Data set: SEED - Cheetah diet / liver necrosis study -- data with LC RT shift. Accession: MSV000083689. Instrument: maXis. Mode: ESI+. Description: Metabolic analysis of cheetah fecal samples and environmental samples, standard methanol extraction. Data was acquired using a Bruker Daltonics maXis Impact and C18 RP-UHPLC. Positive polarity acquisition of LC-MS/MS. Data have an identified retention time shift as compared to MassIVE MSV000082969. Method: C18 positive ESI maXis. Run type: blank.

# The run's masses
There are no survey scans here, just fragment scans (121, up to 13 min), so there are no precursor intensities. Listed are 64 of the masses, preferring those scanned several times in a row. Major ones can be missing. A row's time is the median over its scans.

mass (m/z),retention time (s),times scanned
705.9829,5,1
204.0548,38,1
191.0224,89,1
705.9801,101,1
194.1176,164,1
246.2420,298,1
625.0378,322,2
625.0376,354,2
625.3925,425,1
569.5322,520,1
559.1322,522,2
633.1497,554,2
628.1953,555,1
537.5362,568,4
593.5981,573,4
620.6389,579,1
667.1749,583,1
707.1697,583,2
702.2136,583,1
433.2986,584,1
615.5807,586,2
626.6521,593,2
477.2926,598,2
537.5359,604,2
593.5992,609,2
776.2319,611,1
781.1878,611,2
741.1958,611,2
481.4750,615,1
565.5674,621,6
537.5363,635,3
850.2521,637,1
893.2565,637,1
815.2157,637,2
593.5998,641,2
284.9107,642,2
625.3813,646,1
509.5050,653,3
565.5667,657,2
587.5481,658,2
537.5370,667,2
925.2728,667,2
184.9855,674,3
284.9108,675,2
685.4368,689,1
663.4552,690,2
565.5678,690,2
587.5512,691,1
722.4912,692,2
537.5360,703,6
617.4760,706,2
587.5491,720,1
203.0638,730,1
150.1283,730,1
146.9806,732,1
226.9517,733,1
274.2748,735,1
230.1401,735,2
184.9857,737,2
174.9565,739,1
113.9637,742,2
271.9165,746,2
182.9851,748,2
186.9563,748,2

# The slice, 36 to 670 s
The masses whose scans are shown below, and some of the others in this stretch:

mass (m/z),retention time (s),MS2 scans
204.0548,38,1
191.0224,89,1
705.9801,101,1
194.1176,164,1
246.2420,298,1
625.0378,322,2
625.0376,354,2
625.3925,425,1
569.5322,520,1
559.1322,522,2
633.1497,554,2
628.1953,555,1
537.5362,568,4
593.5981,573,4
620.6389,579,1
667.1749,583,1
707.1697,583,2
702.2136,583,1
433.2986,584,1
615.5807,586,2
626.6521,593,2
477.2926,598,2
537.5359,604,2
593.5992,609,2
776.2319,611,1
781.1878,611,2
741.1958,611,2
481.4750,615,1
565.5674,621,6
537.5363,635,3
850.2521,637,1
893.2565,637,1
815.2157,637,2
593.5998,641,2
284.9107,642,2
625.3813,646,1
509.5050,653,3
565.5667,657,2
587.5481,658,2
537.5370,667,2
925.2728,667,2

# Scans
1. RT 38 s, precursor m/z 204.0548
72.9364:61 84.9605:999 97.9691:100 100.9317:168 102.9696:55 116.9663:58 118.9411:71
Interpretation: Likely inorganic or metal-containing ion.

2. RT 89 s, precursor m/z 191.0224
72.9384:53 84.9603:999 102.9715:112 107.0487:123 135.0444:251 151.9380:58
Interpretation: Likely inorganic or metal-containing ion.

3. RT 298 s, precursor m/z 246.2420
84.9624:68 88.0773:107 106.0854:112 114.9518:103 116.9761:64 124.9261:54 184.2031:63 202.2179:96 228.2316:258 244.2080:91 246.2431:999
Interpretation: Tentative composition C14H32NO2+.

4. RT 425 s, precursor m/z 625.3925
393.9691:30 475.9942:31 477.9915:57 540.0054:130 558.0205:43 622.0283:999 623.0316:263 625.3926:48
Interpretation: Tentative composition C34H57O10+. The call may need more than this one scan. Some main peaks are unassigned, so the spectrum may be mixed.

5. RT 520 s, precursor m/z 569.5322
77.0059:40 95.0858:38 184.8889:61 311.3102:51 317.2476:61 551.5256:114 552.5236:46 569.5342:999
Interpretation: Likely inorganic or metal-containing ion.

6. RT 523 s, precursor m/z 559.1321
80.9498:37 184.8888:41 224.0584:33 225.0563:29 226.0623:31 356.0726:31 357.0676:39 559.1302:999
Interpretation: Likely siloxane background ion. This scan alone may not settle the call.

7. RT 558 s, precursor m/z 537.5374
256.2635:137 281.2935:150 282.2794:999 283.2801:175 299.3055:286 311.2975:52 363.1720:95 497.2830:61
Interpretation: Tentatively N-[2-(hexadecanoylamino)ethyl]hexadecanamide, CCCCCCCCCCCCCCCC(=O)NCCNC(=O)CCCCCCCCCCCCCCC or a related isomer (C34H68N2O2, [M+H]+). Likely class: Fatty Acyls.
Peak assignments:
- 299.3055 = C18H39N2O+
- 282.2794 = C18H36NO+
- 256.2635 = C16H34NO+

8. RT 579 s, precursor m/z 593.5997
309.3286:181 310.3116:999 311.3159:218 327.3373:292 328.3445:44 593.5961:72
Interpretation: Likely CCCCCCCCCCCCCCCCCC(=O)NCCNC(=O)CCCCCCCCCCCCCCCCC or a close isomer (C38H76N2O2, [M+H]+). Likely class: Fatty Acyls.
Peak assignments:
- 593.5961 = C38H77N2O2+ precursor
- 327.3373 = C20H43N2O+
- 310.3116 = C20H40NO+

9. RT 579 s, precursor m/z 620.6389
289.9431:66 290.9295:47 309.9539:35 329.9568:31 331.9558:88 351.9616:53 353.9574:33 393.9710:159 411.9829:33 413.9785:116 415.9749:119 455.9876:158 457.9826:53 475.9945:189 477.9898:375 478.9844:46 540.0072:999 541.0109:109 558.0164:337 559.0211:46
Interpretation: Likely inorganic or metal-containing ion. This scan alone may not settle the call.

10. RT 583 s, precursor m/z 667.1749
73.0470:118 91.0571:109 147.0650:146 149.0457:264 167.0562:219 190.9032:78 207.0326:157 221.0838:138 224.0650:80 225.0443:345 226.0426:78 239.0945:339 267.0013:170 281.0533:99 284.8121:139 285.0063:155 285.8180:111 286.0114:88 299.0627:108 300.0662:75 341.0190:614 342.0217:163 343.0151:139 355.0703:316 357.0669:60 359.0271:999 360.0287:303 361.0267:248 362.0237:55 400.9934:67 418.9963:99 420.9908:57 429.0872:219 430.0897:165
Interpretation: Likely siloxane background ion.

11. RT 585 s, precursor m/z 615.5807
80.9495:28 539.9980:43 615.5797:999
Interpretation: Ion formula C38H76N2NaO2+; adduct and structure open. Another ion of the same compound would help confirm this.

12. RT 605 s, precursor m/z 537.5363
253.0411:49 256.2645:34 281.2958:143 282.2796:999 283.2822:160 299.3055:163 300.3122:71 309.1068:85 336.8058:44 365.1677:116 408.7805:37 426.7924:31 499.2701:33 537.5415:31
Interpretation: Tentatively N-[2-(hexadecanoylamino)ethyl]hexadecanamide, CCCCCCCCCCCCCCCC(=O)NCCNC(=O)CCCCCCCCCCCCCCC or a related isomer (C34H68N2O2, [M+H]+). Likely class: Fatty Acyls.
Peak assignments:
- 537.5415 = C34H69N2O2+ precursor
- 299.3055 = C18H39N2O+
- 282.2796 = C18H36NO+
- 281.2958 = C18H37N2+

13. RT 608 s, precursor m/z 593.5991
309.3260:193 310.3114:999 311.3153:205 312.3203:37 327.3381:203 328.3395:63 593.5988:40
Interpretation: Likely CCCCCCCCCCCCCCCCCC(=O)NCCNC(=O)CCCCCCCCCCCCCCCCC or a close isomer (C38H76N2O2, [M+H]+). Likely class: Fatty Acyls.
Peak assignments:
- 593.5988 = C38H77N2O2+ precursor
- 327.3381 = C20H43N2O+
- 310.3114 = C20H40NO+
- 309.3260 = C20H41N2+

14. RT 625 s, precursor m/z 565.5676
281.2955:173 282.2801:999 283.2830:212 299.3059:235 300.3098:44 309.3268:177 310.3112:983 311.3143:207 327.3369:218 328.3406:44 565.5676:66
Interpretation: Likely N-[2-(hexadecanoylamino)ethyl]octadecanamide, CCCCCCCCCCCCCCCCCC(=O)NCCNC(=O)CCCCCCCCCCCCCCC or a close isomer (C36H72N2O2, [M+H]+). Likely class: Fatty Acyls.
Peak assignments:
- 565.5676 = C36H73N2O2+ precursor
- 327.3369 = C20H43N2O+
- 310.3112 = C20H40NO+
- 309.3268 = C20H41N2+
- 299.3059 = C18H39N2O+
- 282.2801 = C18H36NO+
- 281.2955 = C18H37N2+

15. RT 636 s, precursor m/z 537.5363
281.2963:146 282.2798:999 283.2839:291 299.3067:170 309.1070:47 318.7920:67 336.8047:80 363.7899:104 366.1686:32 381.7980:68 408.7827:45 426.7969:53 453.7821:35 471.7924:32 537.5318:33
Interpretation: Tentatively N-[2-(hexadecanoylamino)ethyl]hexadecanamide, CCCCCCCCCCCCCCCC(=O)NCCNC(=O)CCCCCCCCCCCCCCC or a related isomer (C34H68N2O2, [M+H]+). Likely class: Fatty Acyls.
Peak assignments:
- 537.5318 = C34H69N2O2+ precursor
- 299.3067 = C18H39N2O+
- 282.2798 = C18H36NO+
- 281.2963 = C18H37N2+

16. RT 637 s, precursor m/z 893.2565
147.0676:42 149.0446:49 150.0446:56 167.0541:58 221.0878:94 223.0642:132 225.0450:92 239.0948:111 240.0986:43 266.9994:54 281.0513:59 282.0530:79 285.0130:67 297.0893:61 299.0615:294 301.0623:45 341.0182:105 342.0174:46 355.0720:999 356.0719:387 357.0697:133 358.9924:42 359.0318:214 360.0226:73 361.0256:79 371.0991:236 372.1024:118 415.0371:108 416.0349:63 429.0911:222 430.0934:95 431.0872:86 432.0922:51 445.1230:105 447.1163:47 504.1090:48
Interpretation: Likely siloxane background ion.

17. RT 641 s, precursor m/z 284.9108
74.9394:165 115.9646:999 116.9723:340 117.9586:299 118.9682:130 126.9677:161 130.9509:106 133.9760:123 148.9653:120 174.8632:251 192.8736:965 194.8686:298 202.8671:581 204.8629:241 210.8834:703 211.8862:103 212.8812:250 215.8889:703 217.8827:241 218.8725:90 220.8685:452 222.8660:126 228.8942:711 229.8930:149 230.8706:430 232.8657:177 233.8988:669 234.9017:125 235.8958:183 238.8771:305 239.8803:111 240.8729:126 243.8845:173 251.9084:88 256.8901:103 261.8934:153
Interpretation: Likely inorganic or metal-containing ion.

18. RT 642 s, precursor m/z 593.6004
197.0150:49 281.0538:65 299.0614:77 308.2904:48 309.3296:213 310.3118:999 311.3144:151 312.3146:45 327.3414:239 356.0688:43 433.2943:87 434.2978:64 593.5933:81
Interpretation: Likely formula C38H76N2O2 ([M+H]+, ion C38H77N2O2+). This scan alone may not settle the call.
Structure candidates for C38H76N2O2 [M+H]+, most likely first:
- CCCCCCCCCCCCCCCCCC(=O)NCCNC(=O)CCCCCCCCCCCCCCCCC: 0.35
- N-(2-aminoethyl)-N-octadecanoyloctadecanamide, CCCCCCCCCCCCCCCCCC(=O)N(CCN)C(=O)CCCCCCCCCCCCCCCCC: 0.09
- not listed: 0.56
Peak assignments:
- 593.5933 = C38H77N2O2+ precursor
- 310.3118 = C20H40NO+

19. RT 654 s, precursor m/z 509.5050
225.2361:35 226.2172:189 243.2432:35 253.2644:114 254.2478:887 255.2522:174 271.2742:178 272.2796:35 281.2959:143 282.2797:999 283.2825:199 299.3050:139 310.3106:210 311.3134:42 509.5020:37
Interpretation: Tentatively N-[2-(tetradecanoylamino)ethyl]hexadecanamide, CCCCCCCCCCCCCCCC(=O)NCCNC(=O)CCCCCCCCCCCCC or a related isomer (C32H64N2O2, [M+H]+). Likely class: Fatty Acyls.
Peak assignments:
- 509.5020 = C32H65N2O2+ precursor
- 310.3106 = C20H40NO+
- 299.3050 = C18H39N2O+
- 282.2797 = C18H36NO+
- 281.2959 = C18H37N2+
- 271.2742 = C16H35N2O+
- 254.2478 = C16H32NO+
- 253.2644 = C16H33N2+
- 226.2172 = C14H28NO+

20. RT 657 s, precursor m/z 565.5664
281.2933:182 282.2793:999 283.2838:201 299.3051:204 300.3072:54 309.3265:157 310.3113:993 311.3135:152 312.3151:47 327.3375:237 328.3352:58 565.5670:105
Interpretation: Likely N-[2-(hexadecanoylamino)ethyl]octadecanamide, CCCCCCCCCCCCCCCCCC(=O)NCCNC(=O)CCCCCCCCCCCCCCC or a close isomer (C36H72N2O2, [M+H]+). Likely class: Fatty Acyls.
Peak assignments:
- 565.5670 = C36H73N2O2+ precursor
- 327.3375 = C20H43N2O+
- 310.3113 = C20H40NO+
- 309.3265 = C20H41N2+
- 299.3051 = C18H39N2O+
- 282.2793 = C18H36NO+

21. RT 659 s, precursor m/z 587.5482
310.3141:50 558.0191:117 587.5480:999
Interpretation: Appears at about the same time as scan 20, and together they fit one molecule, C36H72N2O2, as [M+H]+ there and [M+Na]+ here. The ion is then C36H72N2NaO2+.

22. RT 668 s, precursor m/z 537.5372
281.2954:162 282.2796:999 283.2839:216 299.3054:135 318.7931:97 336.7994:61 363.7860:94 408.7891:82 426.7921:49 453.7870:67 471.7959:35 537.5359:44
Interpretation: Likely formula C34H68N2O2 ([M+H]+, ion C34H69N2O2+). This scan alone may not settle the call.
Structure candidates for C34H68N2O2 [M+H]+, most likely first:
- N-[2-(hexadecanoylamino)ethyl]hexadecanamide, CCCCCCCCCCCCCCCC(=O)NCCNC(=O)CCCCCCCCCCCCCCC: 0.28
- 2-hexyl-N-[2-(2-hexyldecanoylamino)ethyl]decanamide, CCCCCCCCC(CCCCCC)C(=O)NCCNC(=O)C(CCCCCC)CCCCCCCC: 0.03
- not listed: 0.69
Peak assignments:
- 537.5359 = C34H69N2O2+ precursor
- 299.3054 = C18H39N2O+
- 282.2796 = C18H36NO+
- 281.2954 = C18H37N2+

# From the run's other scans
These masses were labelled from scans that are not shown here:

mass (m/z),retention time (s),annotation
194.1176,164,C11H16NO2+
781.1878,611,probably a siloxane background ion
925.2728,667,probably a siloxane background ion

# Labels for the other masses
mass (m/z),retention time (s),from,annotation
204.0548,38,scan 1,probably an inorganic or metal-containing ion
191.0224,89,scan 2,probably an inorganic or metal-containing ion
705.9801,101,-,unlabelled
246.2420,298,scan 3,tentatively C14H32NO2+
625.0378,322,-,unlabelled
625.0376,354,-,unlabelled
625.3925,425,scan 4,tentatively C34H57O10+ (the spectrum may be mixed)
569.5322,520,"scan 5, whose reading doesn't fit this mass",unlabelled
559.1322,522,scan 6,probably a siloxane background ion
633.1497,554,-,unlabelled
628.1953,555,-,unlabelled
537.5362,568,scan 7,"tentatively N-[2-(hexadecanoylamino)ethyl]hexadecanamide or an isomer, C34H68N2O2 [M+H]+, usually a lab contaminant"
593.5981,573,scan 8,"likely CCCCCCCCCCCCCCCCCC(=O)NCCNC(=O)CCCCCCCCCCCCCCCCC or an isomer, C38H76N2O2 [M+H]+, usually a lab contaminant"
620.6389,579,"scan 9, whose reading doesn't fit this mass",unlabelled
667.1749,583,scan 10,probably a siloxane background ion
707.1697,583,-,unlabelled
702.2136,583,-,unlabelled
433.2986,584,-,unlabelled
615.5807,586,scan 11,probably C38H76N2NaO2+
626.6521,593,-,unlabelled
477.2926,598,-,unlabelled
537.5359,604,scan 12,"tentatively N-[2-(hexadecanoylamino)ethyl]hexadecanamide or an isomer, C34H68N2O2 [M+H]+, usually a lab contaminant"
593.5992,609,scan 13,"likely CCCCCCCCCCCCCCCCCC(=O)NCCNC(=O)CCCCCCCCCCCCCCCCC or an isomer, C38H76N2O2 [M+H]+, usually a lab contaminant"
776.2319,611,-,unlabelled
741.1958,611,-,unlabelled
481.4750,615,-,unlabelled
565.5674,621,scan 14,"likely N-[2-(hexadecanoylamino)ethyl]octadecanamide or an isomer, C36H72N2O2 [M+H]+, usually a lab contaminant"
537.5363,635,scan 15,"tentatively N-[2-(hexadecanoylamino)ethyl]hexadecanamide or an isomer, C34H68N2O2 [M+H]+, usually a lab contaminant"
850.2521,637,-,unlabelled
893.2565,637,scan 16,probably a siloxane background ion
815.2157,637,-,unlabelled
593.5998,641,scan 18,probably C38H76N2O2 [M+H]+
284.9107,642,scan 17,probably an inorganic or metal-containing ion
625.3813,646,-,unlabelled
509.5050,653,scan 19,"tentatively N-[2-(tetradecanoylamino)ethyl]hexadecanamide or an isomer, C32H64N2O2 [M+H]+, usually a lab contaminant"
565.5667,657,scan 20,"likely N-[2-(hexadecanoylamino)ethyl]octadecanamide or an isomer, C36H72N2O2 [M+H]+, usually a lab contaminant"
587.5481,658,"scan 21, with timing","probably [M+Na]+ of the molecule that gives 565.5667 (likely N-[2-(hexadecanoylamino)ethyl]octadecanamide or an isomer), usually a lab contaminant"
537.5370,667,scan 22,probably C34H68N2O2 [M+H]+

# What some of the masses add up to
- At 657 s, 2 masses probably come from one molecule, likely N-[2-(hexadecanoylamino)ethyl]octadecanamide or an isomer (C36H72N2O2), usually a lab contaminant: 565.5667 [M+H]+ and 587.5481 [M+Na]+.